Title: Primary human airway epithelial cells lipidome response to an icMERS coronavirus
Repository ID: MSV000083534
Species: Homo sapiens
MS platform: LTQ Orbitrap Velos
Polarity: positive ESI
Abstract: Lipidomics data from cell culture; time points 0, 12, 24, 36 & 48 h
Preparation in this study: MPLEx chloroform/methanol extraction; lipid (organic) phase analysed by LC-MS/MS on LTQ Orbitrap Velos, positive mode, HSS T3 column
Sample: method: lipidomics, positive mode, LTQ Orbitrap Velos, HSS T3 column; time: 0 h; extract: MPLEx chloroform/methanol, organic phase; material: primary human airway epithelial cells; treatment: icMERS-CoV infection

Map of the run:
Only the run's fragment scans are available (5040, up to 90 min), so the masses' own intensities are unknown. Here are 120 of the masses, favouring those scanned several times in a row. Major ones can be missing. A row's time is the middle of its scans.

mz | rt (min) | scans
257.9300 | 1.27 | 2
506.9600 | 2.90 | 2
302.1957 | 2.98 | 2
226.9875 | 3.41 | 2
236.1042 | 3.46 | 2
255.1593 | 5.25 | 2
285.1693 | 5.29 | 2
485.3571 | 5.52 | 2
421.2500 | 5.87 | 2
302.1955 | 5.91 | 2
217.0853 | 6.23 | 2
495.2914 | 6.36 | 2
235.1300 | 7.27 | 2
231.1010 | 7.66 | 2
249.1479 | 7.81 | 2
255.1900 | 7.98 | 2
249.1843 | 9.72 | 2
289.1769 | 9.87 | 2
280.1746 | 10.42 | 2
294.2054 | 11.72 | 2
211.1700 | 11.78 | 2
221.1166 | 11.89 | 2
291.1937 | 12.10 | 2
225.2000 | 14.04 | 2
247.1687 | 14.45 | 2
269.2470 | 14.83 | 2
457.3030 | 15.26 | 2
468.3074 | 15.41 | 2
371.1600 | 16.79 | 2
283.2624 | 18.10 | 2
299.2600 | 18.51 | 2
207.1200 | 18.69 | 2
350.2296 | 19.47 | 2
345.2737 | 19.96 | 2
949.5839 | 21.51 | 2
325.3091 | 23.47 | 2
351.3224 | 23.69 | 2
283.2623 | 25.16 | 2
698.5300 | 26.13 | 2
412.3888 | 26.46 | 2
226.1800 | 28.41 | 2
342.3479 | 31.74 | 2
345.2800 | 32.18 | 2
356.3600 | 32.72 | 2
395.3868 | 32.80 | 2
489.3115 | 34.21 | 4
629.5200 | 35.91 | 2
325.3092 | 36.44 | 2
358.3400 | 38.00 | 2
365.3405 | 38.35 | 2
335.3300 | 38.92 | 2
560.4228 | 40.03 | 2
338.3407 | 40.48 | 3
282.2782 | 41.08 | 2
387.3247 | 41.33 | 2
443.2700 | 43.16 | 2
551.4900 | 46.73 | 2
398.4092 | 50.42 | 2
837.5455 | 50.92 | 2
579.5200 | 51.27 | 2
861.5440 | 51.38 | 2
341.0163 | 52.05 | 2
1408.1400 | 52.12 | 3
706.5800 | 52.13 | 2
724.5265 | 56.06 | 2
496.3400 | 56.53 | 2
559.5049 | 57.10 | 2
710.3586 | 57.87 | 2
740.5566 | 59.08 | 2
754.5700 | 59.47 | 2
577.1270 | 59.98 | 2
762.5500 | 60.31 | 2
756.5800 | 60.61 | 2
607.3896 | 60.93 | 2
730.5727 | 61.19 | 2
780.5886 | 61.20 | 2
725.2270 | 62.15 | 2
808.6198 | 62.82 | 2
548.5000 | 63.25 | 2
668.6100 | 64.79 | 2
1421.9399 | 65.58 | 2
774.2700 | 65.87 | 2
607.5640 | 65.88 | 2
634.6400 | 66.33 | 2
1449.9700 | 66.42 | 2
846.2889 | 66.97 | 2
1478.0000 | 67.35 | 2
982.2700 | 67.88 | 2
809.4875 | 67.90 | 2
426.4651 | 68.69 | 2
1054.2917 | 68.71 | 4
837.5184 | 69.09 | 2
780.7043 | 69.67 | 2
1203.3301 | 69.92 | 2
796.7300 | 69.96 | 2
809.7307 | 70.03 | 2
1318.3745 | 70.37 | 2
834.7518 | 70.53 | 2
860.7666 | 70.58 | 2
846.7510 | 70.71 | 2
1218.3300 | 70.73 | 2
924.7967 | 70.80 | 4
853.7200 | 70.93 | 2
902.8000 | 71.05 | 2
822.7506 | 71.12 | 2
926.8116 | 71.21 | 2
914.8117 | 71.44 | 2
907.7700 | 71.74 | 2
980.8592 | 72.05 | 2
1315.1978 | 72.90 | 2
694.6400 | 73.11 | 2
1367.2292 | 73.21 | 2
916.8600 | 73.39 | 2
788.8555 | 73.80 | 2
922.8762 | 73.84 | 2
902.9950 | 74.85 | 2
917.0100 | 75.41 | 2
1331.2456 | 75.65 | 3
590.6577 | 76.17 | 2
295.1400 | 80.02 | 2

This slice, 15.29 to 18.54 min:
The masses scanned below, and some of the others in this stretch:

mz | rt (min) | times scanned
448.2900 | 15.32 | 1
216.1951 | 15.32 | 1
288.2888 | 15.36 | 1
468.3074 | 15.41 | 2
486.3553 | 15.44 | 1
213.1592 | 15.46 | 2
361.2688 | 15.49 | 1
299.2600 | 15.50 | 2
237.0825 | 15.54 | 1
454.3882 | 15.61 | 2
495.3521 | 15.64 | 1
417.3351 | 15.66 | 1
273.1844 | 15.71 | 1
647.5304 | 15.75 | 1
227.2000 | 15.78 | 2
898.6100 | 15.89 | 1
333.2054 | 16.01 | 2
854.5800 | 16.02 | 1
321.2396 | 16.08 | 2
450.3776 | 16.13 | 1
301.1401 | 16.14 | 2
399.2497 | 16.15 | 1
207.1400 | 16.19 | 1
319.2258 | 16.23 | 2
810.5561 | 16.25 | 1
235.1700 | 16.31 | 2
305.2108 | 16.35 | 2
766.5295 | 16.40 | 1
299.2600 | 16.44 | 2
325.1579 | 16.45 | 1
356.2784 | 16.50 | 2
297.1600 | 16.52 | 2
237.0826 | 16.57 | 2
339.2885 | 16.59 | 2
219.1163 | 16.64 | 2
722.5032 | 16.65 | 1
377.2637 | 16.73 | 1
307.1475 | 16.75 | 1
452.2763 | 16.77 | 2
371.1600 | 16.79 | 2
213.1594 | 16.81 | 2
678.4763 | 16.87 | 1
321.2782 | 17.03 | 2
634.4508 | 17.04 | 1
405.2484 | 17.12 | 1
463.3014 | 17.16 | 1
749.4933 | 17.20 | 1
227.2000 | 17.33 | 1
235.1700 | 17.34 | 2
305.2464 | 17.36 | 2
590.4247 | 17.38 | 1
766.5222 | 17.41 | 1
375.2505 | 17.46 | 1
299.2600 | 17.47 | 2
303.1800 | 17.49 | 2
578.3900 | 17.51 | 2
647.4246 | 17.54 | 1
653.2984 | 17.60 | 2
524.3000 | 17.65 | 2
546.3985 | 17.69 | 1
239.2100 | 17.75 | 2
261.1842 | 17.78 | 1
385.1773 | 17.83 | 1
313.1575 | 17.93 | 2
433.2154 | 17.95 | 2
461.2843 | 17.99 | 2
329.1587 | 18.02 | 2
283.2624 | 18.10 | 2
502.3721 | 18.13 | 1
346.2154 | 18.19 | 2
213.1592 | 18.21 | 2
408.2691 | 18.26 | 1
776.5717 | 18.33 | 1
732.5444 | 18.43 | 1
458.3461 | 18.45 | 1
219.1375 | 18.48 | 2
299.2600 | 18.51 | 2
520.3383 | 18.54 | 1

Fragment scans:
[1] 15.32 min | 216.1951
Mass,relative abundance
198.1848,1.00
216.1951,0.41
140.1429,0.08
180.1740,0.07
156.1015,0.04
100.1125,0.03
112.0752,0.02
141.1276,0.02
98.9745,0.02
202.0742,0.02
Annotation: Ion formula C12H26NO2+; adduct and structure open. Estimated probability 0.96.
Assigned peaks:
- 140.1429 = C9H18N+ (C3H8O2 lost)
- 180.1740 = C12H22N+ (2 H2O lost)
- 198.1848 = C12H24NO+ (H2O lost)
- 216.1951 = C12H26NO2+ (precursor)

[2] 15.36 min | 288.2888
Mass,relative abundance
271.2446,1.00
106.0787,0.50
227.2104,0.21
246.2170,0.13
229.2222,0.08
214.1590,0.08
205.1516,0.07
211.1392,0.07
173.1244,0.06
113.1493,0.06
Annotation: Ion formula probably C17H38NO2+. Much of the strong signal is not assigned to this ion.

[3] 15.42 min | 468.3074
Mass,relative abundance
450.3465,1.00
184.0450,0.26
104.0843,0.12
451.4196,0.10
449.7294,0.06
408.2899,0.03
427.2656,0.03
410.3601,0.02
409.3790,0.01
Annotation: Ion formula probably C22H47NO7P+. Much of the strong signal is not assigned to this ion.

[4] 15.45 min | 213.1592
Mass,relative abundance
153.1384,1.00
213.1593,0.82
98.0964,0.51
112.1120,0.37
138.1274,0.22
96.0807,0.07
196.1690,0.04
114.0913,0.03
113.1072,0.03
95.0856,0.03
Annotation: Ion C11H21N2O2+, likely [M+H]+ of C11H20N2O2; structure open. Estimated probability 0.90.
Assigned peaks:
- 96.0807 = C6H10N+
- 98.0964 = C6H12N+
- 112.1120 = C7H14N+
- 138.1274 = C9H16N+ (C2H5NO2 lost)
- 153.1384 = C9H17N2+ (C2H4O2 lost)
- 213.1593 = C11H21N2O2+ (precursor)

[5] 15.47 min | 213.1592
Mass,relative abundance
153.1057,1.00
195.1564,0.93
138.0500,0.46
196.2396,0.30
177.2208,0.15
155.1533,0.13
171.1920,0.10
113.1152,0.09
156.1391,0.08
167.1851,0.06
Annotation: Ion formula probably C11H21N2O2+. Much of the strong signal is not assigned to this ion.

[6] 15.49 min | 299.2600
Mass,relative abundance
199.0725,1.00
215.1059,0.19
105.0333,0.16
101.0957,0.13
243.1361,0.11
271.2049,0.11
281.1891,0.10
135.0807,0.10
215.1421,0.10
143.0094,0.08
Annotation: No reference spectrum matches. No formula scored well.

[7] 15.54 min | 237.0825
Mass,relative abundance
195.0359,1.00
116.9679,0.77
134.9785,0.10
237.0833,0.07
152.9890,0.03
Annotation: Likely inorganic or metal-containing ion. Estimated probability 0.93.

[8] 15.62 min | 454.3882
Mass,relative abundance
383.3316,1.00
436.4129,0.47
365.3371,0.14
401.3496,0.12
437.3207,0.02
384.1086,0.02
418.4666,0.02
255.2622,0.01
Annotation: Tentatively 5beta-cholestane-3alpha,7alpha,12alpha,26-tetrol, CC(CO)CCCC(C)C1CCC2C3C(O)CC4CC(O)CCC4(C)C3CC(O)C12C or a related isomer (C27H48O4, [M+NH4]+). Estimated probability 0.53. Likely class: Steroids and steroid derivatives.
Assigned peaks:
- 383.3316 = C27H43O+
Candidates for C27H48O4 [M+NH4]+, with the chance of each:
- 5beta-cholestane-3alpha,7alpha,12alpha,26-tetrol, CC(CO)CCCC(C)C1CCC2C3C(O)CC4CC(O)CCC4(C)C3CC(O)C12C: 0.17
- Cholestane-3,7,12,25-tetrol, CC(CCCC(C)(C)O)C1CCC2C3C(O)CC4CC(O)CCC4(C)C3CC(O)C12C: 0.05
- something else: 0.78

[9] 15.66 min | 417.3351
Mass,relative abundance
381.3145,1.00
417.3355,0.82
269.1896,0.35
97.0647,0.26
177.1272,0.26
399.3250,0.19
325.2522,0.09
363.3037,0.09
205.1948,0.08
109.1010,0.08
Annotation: Ion C27H45O3+, likely [M+H]+ of C27H44O3; structure open. Estimated probability 0.76. Likely class: Steroids and steroid derivatives.
Assigned peaks:
- 97.0647 = C6H9O+
- 109.1010 = C8H13+
- 177.1272 = C12H17O+
- 205.1948 = C15H25+
- 363.3037 = C27H39+ (3 H2O lost)
- 381.3145 = C27H41O+ (2 H2O lost)
- 399.3250 = C27H43O2+ (H2O lost)
- 417.3355 = C27H45O3+ (precursor)

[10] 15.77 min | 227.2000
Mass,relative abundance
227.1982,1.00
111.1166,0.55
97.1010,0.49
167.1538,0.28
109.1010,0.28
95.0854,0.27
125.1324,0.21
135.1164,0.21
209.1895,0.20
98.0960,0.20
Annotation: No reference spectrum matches. No formula scored well. Mass differences fit H2O to 209.1895. By mass alone: 167.1538 C10H19N2+, 125.1324 C9H17+, 111.1166 C8H15+, 109.1010 C8H13+, 97.1010 C7H13+, 95.0854 C7H11+.

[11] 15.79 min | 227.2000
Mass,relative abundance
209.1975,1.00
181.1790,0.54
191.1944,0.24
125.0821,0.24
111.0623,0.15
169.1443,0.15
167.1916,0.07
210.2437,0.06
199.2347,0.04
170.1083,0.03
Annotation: Ion formula C14H27O2+; adduct and structure open. This scan alone may not settle the call. Much of the strong signal is not assigned to this ion.

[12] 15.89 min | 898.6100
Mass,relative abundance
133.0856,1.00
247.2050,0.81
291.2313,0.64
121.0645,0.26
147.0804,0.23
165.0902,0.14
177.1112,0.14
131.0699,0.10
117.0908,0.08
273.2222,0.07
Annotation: Tentatively CCCCCCCCCc1ccc(OCCOCCOCCOCCOCCOCCOCCOCCOCCOCCOCCOCCOCCOCCOCCO)cc1 or a related isomer (C45H84O16, [M+NH4]+). Estimated probability 0.51.
Assigned peaks:
- 117.0908 = C6H13O2+
- 121.0645 = C8H9O+
- 131.0699 = C6H11O3+
- 133.0856 = C6H13O3+
- 147.0804 = C10H11O+
- 165.0902 = C10H13O2+
- 177.1112 = C8H17O4+
- 247.2050 = C17H27O+
- 291.2313 = C19H31O2+
Candidates for C45H84O16 [M+NH4]+, with the chance of each:
- CCCCCCCCCc1ccc(OCCOCCOCCOCCOCCOCCOCCOCCOCCOCCOCCOCCOCCOCCOCCO)cc1: 0.17
- CCCCCC(C)(CC)c1ccc(OCCOCCOCCOCCOCCOCCOCCOCCOCCOCCOCCOCCOCCOCCOCCO)cc1: 0.04
- something else: 0.79

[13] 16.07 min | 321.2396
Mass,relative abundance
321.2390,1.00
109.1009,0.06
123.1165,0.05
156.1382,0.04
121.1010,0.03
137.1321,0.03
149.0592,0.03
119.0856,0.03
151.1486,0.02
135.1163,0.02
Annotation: Ion formula probably C18H34NaO3+. This spectrum alone may not be enough to confirm it. Estimated probability 0.63.
Assigned peaks:
- 109.1009 = C8H13+
- 119.0856 = C9H11+
- 121.1010 = C9H13+
- 123.1165 = C9H15+
- 135.1163 = C10H15+
- 137.1321 = C10H17+
- 151.1486 = C11H19+
- 321.2390 = C18H34NaO3+ (precursor)

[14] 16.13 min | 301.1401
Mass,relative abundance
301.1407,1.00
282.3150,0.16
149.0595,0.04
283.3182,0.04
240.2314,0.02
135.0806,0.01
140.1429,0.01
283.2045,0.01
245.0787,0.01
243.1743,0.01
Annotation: Ion formula C16H22NaO4+; adduct and structure open. Another ion of the same compound would help confirm this.

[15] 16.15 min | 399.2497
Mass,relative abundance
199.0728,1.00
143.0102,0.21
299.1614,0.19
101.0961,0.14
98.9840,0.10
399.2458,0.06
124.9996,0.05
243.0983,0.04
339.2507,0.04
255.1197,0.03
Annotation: Tentative: Tri(butoxyethyl)phosphate (C18H39O7P, [M+H]+), CCCCOCCOP(=O)(OCCOCCCC)OCCOCCCC, or a close isomer. Class: Organic acids and derivatives > Organic phosphoric acids and derivatives.
Assigned peaks:
- 98.9840 = H4O4P+
- 101.0961 = C6H13O+
- 124.9996 = C2H6O4P+
- 143.0102 = C2H8O5P+
- 199.0728 = C6H16O5P+
- 243.0983 = C8H20O6P+
- 299.1614 = C12H28O6P+
- 399.2458 = C18H40O7P+ (precursor)

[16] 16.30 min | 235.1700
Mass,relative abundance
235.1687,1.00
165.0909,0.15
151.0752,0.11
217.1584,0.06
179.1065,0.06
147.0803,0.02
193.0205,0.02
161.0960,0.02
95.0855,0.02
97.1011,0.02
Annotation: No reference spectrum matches. No formula scored well. By mass alone: 97.1011 C7H13+, 95.0855 C7H11+.

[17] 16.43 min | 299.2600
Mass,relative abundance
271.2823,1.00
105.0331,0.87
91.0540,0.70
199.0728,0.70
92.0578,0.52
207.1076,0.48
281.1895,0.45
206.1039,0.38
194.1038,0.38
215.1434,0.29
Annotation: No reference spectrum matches. No formula scored well. By mass alone: 91.0540 C7H7+. Often a marker: 91.0540 (benzyl or tropylium); isomers are possible.

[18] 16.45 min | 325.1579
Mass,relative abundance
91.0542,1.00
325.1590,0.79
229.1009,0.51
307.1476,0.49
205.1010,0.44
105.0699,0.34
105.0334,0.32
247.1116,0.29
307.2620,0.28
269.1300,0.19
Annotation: Ion formula probably C24H21O+. Estimated probability 0.78.
Assigned peaks:
- 91.0542 = C7H7+
- 105.0334 = C7H5O+
- 105.0699 = C8H9+
- 205.1010 = C16H13+
- 229.1009 = C18H13+ (C6H8O lost)
- 247.1116 = C18H15O+ (C6H6 lost)
- 307.1476 = C24H19+ (H2O lost)
- 325.1590 = C24H21O+ (precursor)

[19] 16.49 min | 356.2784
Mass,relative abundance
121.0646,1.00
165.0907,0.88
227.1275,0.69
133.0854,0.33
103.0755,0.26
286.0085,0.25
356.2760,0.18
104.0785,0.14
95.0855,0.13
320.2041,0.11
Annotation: Tentatively CC(C)(C)CC(C)(C)c1ccc(OCCOCCOCCO)cc1 or a related isomer (C20H34O4, [M+NH4]+). Estimated probability 0.52.
Assigned peaks:
- 95.0855 = C7H11+
- 103.0755 = C5H11O2+
- 121.0646 = C8H9O+
- 165.0907 = C10H13O2+
- 227.1275 = C12H19O4+
- 356.2760 = C20H38NO4+ (precursor)
Candidates for C20H34O4 [M+NH4]+, with the chance of each:
- CC(C)(C)CC(C)(C)c1ccc(OCCOCCOCCO)cc1: 0.36
- CCCCCC(C)(C)c1ccc(OCCOCCOCCO)cc1: 0.06
- something else: 0.58

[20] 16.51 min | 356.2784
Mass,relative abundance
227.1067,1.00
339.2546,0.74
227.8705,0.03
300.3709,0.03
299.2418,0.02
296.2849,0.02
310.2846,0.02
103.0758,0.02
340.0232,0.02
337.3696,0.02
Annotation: Ion formula C20H38NO4+; adduct and structure open. This scan alone may not settle the call. Much of the strong signal is not assigned to this ion.

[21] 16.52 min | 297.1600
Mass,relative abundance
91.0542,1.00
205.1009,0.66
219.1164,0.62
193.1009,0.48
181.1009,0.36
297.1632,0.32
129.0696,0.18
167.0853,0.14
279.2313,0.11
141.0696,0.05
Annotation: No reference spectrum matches. Formula candidates: C21H22Na+, score 0.18. By mass alone: 141.0696 C11H9+, 129.0696 C10H9+, 91.0542 C7H7+. Often a marker: 91.0542 (benzyl or tropylium); isomers are possible.

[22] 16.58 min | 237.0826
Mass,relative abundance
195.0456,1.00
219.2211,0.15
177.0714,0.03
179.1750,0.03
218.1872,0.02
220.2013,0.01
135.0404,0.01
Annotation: Likely inorganic or metal-containing ion. This scan alone may not settle the call. Estimated probability 0.91.

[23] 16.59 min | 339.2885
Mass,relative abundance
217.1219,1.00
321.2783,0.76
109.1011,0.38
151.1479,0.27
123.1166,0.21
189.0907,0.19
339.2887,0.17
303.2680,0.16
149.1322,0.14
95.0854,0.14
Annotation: Ion formula C21H39O3+; adduct and structure open. Estimated probability 0.99.
Assigned peaks:
- 95.0854 = C7H11+
- 109.1011 = C8H13+
- 123.1166 = C9H15+
- 149.1322 = C11H17+
- 151.1479 = C11H19+
- 303.2680 = C21H35O+ (2 H2O lost)
- 321.2783 = C21H37O2+ (H2O lost)
- 339.2887 = C21H39O3+ (precursor)

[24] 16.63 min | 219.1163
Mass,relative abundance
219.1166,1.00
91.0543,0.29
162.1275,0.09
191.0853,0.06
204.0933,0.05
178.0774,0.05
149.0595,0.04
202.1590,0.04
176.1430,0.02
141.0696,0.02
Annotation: Ion formula probably C17H15+. Estimated probability 0.51.
Assigned peaks:
- 91.0543 = C7H7+
- 141.0696 = C11H9+ (C6H6 lost)
- 178.0774 = C14H10+•
- 191.0853 = C15H11+ (C2H4 lost)
- 204.0933 = C16H12+•
- 219.1166 = C17H15+ (precursor)
Candidates for C17H16O [M+H-H2O]+, with the chance of each:
- OCC12CCC(c3ccccc31)c1ccccc12: 0.16
- 2-benzhydrylidenecyclobutan-1-ol, OC1CCC1=C(c1ccccc1)c1ccccc1: 0.04
- OCC1CC2c3ccccc3C1c1ccccc12: 0.03
- something else: 0.77

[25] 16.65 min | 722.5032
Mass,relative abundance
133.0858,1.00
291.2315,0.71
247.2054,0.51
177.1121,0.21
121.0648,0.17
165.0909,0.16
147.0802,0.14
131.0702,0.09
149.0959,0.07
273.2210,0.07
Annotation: Tentatively CCCCCCCCCc1ccc(OCCOCCOCCOCCOCCOCCOCCOCCOCCOCCOCCO)cc1 or a related isomer (C37H68O12, [M+NH4]+). Estimated probability 0.53. Likely class: Phenol ethers.
Assigned peaks:
- 121.0648 = C8H9O+
- 131.0702 = C6H11O3+
- 133.0858 = C6H13O3+
- 147.0802 = C10H11O+
- 149.0959 = C10H13O+
- 165.0909 = C10H13O2+
- 177.1121 = C8H17O4+
- 247.2054 = C17H27O+
- 273.2210 = C19H29O+
- 291.2315 = C19H31O2+
Candidates for C37H68O12 [M+NH4]+, with the chance of each:
- CCCCCCCCCc1ccc(OCCOCCOCCOCCOCCOCCOCCOCCOCCOCCOCCO)cc1: 0.39
- CCCCCCC(C)(C)c1ccc(OCCOCCOCCOCCOCCOCCOCCOCCOCCOCCOCCO)cc1: 0.05
- CCC(C)CCC(CC)c1ccc(OCCOCCOCCOCCOCCOCCOCCOCCOCCOCCOCCO)cc1: 0.05
- CCCCCC(C)(CC)c1ccc(OCCOCCOCCOCCOCCOCCOCCOCCOCCOCCOCCO)cc1: 0.04
- something else: 0.47

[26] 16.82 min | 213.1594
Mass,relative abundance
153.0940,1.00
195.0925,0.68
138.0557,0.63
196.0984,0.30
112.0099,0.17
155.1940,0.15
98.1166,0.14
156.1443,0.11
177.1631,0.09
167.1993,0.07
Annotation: Ion formula C11H21N2O2+; adduct and structure open. This scan alone may not settle the call. Much of the strong signal is not assigned to this ion.

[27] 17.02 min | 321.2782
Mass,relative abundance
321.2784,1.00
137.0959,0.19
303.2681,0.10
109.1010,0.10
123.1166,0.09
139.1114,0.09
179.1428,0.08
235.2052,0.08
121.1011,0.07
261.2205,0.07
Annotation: Ion C21H37O2+, likely [M+H]+ of C21H36O2; structure open. Estimated probability 0.76.
Assigned peaks:
- 109.1010 = C8H13+
- 121.1011 = C9H13+
- 123.1166 = C9H15+
- 137.0959 = C9H13O+
- 139.1114 = C9H15O+
- 179.1428 = C12H19O+
- 235.2052 = C16H27O+ (C5H10O lost)
- 261.2205 = C18H29O+ (C3H8O lost)
- 303.2681 = C21H35O+ (H2O lost)
- 321.2784 = C21H37O2+ (precursor)

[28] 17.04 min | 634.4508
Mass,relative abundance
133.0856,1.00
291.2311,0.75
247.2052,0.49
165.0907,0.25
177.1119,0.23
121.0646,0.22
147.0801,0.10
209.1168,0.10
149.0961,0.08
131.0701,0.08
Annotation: Nonoxynol-9, CCCCCCCCCc1ccc(OCCOCCOCCOCCOCCOCCOCCOCCOCCO)cc1 or a close isomer (C33H60O10, [M+NH4]+). Estimated probability 0.96. Likely class: Phenol ethers.
Assigned peaks:
- 121.0646 = C8H9O+
- 131.0701 = C6H11O3+
- 133.0856 = C6H13O3+
- 147.0801 = C10H11O+
- 149.0961 = C10H13O+
- 165.0907 = C10H13O2+
- 177.1119 = C8H17O4+
- 209.1168 = C12H17O3+
- 247.2052 = C17H27O+
- 291.2311 = C19H31O2+
Candidates for C33H60O10 [M+NH4]+, with the chance of each:
- Nonoxynol-9, CCCCCCCCCc1ccc(OCCOCCOCCOCCOCCOCCOCCOCCOCCO)cc1: 0.41
- CCC(C)CCC(CC)c1ccc(OCCOCCOCCOCCOCCOCCOCCOCCOCCO)cc1: 0.07
- CCC(C)CC(C)(CC)c1ccc(OCCOCCOCCOCCOCCOCCOCCOCCOCCO)cc1: 0.06
- CCCCCCC(C)(C)c1ccc(OCCOCCOCCOCCOCCOCCOCCOCCOCCO)cc1: 0.05
- something else: 0.41

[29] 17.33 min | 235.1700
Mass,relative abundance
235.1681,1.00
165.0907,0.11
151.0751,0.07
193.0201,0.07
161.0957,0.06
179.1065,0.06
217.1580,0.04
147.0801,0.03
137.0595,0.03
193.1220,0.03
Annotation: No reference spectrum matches. No formula scored well.

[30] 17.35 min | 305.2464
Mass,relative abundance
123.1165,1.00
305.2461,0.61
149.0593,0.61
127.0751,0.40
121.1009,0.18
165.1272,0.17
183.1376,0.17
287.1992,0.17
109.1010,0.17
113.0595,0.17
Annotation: Ion formula C20H33O2+; adduct and structure open. Estimated probability 1.00.
Assigned peaks:
- 109.1010 = C8H13+
- 113.0595 = C6H9O2+
- 121.1009 = C9H13+
- 123.1165 = C9H15+
- 127.0751 = C7H11O2+
- 149.0593 = C9H9O2+
- 165.1272 = C11H17O+
- 183.1376 = C11H19O2+
- 305.2461 = C20H33O2+ (precursor)

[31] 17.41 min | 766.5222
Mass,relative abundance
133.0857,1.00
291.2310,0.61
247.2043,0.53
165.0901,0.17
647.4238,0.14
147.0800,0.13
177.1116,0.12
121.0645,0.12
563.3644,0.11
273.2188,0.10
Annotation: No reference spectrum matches. No formula scored well. By mass alone: 133.0857 C6H13O3+, 121.0645 C8H9O+. Often a marker: 133.0857 (polyethylene glycol unit); isomers are possible.

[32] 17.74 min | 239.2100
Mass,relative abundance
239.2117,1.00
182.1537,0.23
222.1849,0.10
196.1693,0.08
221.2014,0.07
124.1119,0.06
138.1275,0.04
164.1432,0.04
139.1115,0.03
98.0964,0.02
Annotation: Ion formula C14H27N2O+; adduct and structure open. Estimated probability 0.95.
Assigned peaks:
- 98.0964 = C6H12N+
- 124.1119 = C8H14N+
- 138.1275 = C9H16N+
- 139.1115 = C9H15O+
- 164.1432 = C11H18N+ (C3H9NO lost)
- 182.1537 = C11H20NO+ (C3H7N lost)
- 196.1693 = C12H22NO+ (C2H5N lost)
- 221.2014 = C14H25N2+ (H2O lost)
- 222.1849 = C14H24NO+ (NH3 lost)
- 239.2117 = C14H27N2O+ (precursor)

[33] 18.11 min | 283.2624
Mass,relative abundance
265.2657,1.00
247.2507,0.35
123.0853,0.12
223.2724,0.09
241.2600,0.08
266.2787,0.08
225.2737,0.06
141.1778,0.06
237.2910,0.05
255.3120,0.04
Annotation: Ion formula C18H35O2+; adduct and structure open. This scan alone may not settle the call. Much of the strong signal is not assigned to this ion.

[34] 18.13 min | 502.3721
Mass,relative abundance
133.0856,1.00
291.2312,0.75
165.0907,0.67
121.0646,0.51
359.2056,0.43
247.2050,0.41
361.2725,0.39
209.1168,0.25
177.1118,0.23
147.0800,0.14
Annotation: Tentatively CCCCCCCCCc1ccc(OCCOCCOCCOCCOCCOCCO)cc1 or a related isomer (C27H48O7, [M+NH4]+). Estimated probability 0.51. Likely class: Benzene and substituted derivatives.
Assigned peaks:
- 121.0646 = C8H9O+
- 147.0800 = C10H11O+
- 165.0907 = C10H13O2+
- 209.1168 = C12H17O3+
- 247.2050 = C17H27O+
- 359.2056 = C18H31O7+
Candidates for C27H48O7 [M+NH4]+, with the chance of each:
- CCCCCCCCCc1ccc(OCCOCCOCCOCCOCCOCCO)cc1: 0.34
- CCCCCCC(C)(C)c1ccc(OCCOCCOCCOCCOCCOCCO)cc1: 0.29
- CCC(C)CCC(CC)c1ccc(OCCOCCOCCOCCOCCOCCO)cc1: 0.04
- something else: 0.33

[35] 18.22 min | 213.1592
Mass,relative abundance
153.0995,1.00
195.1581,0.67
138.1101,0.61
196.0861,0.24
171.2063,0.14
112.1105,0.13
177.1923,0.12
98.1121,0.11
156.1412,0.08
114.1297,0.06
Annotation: Ion formula probably C11H21N2O2+. Much of the strong signal is not assigned to this ion.

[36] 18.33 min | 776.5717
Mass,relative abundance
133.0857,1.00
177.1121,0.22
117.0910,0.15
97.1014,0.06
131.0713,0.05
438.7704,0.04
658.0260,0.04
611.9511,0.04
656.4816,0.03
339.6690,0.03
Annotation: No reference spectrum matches. No formula scored well. By mass alone: 133.0857 C6H13O3+, 117.0910 C6H13O2+, 97.1014 C7H13+. Often a marker: 133.0857 (polyethylene glycol unit); isomers are possible.

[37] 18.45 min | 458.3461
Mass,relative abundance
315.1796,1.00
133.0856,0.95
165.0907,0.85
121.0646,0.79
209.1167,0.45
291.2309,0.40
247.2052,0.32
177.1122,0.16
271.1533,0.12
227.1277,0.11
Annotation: Ion C25H48NO6+, likely [M+NH4]+ of C25H44O6; structure open. Estimated probability 1.00. Likely class: Benzene and substituted derivatives.
Assigned peaks:
- 121.0646 = C8H9O+
- 165.0907 = C10H13O2+
- 209.1167 = C12H17O3+
- 227.1277 = C12H19O4+
- 247.2052 = C17H27O+
- 271.1533 = C14H23O5+
- 315.1796 = C16H27O6+
Candidates for C25H44O6 [M+NH4]+, with the chance of each:
- CCCCCCC(C)(C)c1ccc(OCCOCCOCCOCCOCCO)cc1: 0.43
- CCCCCCCCCc1ccc(OCCOCCOCCOCCOCCO)cc1: 0.11
- CCCCCC(C)(CC)c1ccc(OCCOCCOCCOCCOCCO)cc1: 0.04
- CCC(C)CCC(CC)c1ccc(OCCOCCOCCOCCOCCO)cc1: 0.04
- something else: 0.38

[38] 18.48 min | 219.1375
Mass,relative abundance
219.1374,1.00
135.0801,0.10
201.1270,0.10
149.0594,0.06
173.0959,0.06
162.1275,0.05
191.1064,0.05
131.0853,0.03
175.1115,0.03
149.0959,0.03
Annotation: Ion formula C14H19O2+; adduct and structure open. Estimated probability 0.99.
Assigned peaks:
- 131.0853 = C10H11+ (C4H8O2 lost)
- 135.0801 = C9H11O+ (C5H8O lost)
- 149.0594 = C9H9O2+ (C5H10 lost)
- 149.0959 = C10H13O+ (C4H6O lost)
- 173.0959 = C12H13O+ (C2H6O lost)
- 175.1115 = C12H15O+ (C2H4O lost)
- 191.1064 = C12H15O2+ (C2H4 lost)
- 201.1270 = C14H17O+ (H2O lost)
- 219.1374 = C14H19O2+ (precursor)

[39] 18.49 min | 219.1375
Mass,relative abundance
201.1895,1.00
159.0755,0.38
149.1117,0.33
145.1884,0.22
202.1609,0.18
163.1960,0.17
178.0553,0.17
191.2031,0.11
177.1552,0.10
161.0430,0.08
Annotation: Ion formula C14H19O2+; adduct and structure open. This scan alone may not settle the call. Much of the strong signal is not assigned to this ion.

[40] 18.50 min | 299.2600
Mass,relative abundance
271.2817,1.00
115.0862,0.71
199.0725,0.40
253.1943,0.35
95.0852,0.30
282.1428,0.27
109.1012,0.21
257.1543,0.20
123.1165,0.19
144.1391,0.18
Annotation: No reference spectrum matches. No formula scored well. By mass alone: 109.1012 C8H13+, 95.0852 C7H11+.

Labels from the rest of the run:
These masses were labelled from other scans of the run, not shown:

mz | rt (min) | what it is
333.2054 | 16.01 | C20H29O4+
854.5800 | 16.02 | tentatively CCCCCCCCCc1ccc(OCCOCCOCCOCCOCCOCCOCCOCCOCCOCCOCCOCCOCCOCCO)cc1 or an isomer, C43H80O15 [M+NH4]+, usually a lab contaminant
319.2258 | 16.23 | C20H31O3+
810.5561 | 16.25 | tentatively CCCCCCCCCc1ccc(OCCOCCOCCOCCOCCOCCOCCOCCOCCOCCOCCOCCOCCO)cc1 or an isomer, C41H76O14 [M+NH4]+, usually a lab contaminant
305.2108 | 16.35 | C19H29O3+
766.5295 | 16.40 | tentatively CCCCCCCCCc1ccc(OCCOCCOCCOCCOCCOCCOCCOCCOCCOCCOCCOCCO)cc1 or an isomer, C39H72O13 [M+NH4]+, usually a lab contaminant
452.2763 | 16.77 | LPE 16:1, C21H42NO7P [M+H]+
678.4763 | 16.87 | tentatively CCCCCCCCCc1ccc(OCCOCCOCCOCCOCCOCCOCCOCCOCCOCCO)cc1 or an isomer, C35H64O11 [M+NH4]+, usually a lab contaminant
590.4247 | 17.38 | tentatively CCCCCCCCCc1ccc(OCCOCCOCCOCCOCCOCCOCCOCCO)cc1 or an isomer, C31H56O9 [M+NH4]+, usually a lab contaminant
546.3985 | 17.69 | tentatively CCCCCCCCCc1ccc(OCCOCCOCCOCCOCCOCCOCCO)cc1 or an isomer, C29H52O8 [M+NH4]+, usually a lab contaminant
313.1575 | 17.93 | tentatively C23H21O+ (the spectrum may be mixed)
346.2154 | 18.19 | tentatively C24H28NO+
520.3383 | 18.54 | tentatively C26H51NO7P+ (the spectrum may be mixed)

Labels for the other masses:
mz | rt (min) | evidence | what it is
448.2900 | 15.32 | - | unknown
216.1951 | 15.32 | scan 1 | C12H26NO2+
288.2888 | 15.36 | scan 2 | tentatively C17H38NO2+ (the spectrum may be mixed)
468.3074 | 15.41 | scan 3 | tentatively C22H47NO7P+ (the spectrum may be mixed)
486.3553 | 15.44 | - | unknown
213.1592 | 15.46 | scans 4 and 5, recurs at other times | probably C11H20N2O2 [M+H]+ (perhaps background, or a peak's tail)
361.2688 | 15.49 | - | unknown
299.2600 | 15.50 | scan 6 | unknown
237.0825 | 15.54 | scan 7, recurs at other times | probably an inorganic or metal-containing ion (perhaps background, or a peak's tail)
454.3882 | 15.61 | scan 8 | tentatively 5beta-cholestane-3alpha,7alpha,12alpha,26-tetrol or an isomer, C27H48O4 [M+NH4]+
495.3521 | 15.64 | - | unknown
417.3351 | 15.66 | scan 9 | probably C27H44O3 [M+H]+
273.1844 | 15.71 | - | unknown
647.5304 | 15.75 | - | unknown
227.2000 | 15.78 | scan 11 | probably C14H27O2+ (the spectrum may be mixed)
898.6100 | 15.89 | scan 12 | tentatively CCCCCCCCCc1ccc(OCCOCCOCCOCCOCCOCCOCCOCCOCCOCCOCCOCCOCCOCCOCCO)cc1 or an isomer, C45H84O16 [M+NH4]+, usually a lab contaminant
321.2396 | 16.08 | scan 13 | tentatively C18H34NaO3+
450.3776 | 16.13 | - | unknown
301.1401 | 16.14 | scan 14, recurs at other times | probably C16H22NaO4+ (perhaps background, or a peak's tail)
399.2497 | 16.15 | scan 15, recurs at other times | tentatively Tri(butoxyethyl)phosphate or an isomer, C18H39O7P [M+H]+, usually a lab contaminant (perhaps background, or a peak's tail)
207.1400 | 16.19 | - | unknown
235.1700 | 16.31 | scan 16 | unknown
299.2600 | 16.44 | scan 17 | unknown
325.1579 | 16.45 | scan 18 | tentatively C24H21O+
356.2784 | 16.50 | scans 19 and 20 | tentatively CC(C)(C)CC(C)(C)c1ccc(OCCOCCOCCO)cc1 or an isomer, C20H34O4 [M+NH4]+, usually a lab contaminant
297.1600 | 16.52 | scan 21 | unknown
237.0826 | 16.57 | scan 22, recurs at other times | probably an inorganic or metal-containing ion (perhaps background, or a peak's tail)
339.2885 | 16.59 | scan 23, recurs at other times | C21H39O3+ (perhaps background, or a peak's tail)
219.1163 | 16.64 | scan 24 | tentatively C17H15+
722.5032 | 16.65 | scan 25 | tentatively CCCCCCCCCc1ccc(OCCOCCOCCOCCOCCOCCOCCOCCOCCOCCOCCO)cc1 or an isomer, C37H68O12 [M+NH4]+, usually a lab contaminant
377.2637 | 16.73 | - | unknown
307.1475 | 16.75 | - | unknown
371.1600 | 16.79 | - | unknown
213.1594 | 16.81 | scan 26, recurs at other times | probably C11H21N2O2+ (the spectrum may be mixed) (perhaps background, or a peak's tail)
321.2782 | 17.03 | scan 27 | probably C21H36O2 [M+H]+
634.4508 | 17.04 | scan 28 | Nonoxynol-9 or an isomer, C33H60O10 [M+NH4]+, usually a lab contaminant
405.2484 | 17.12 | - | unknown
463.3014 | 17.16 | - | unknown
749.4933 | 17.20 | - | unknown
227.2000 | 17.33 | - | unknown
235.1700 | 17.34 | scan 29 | unknown
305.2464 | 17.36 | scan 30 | C20H33O2+
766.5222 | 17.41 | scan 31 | unknown
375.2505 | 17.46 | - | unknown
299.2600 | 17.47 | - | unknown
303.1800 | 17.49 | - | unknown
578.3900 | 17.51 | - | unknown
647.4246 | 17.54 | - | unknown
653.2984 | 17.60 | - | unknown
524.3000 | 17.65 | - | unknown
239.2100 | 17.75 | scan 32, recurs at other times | C14H27N2O+ (perhaps background, or a peak's tail)
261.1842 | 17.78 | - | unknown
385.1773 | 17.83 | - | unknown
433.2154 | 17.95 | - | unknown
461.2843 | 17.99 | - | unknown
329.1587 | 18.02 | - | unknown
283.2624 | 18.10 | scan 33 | probably C18H35O2+ (the spectrum may be mixed)
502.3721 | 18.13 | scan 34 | tentatively CCCCCCCCCc1ccc(OCCOCCOCCOCCOCCOCCO)cc1 or an isomer, C27H48O7 [M+NH4]+, usually a lab contaminant
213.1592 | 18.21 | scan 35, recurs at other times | tentatively C11H21N2O2+ (the spectrum may be mixed) (perhaps background, or a peak's tail)
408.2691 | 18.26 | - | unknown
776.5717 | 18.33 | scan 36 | unknown
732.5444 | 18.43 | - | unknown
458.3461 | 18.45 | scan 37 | probably C25H44O6 [M+NH4]+
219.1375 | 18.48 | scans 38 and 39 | C14H19O2+
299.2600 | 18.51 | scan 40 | unknown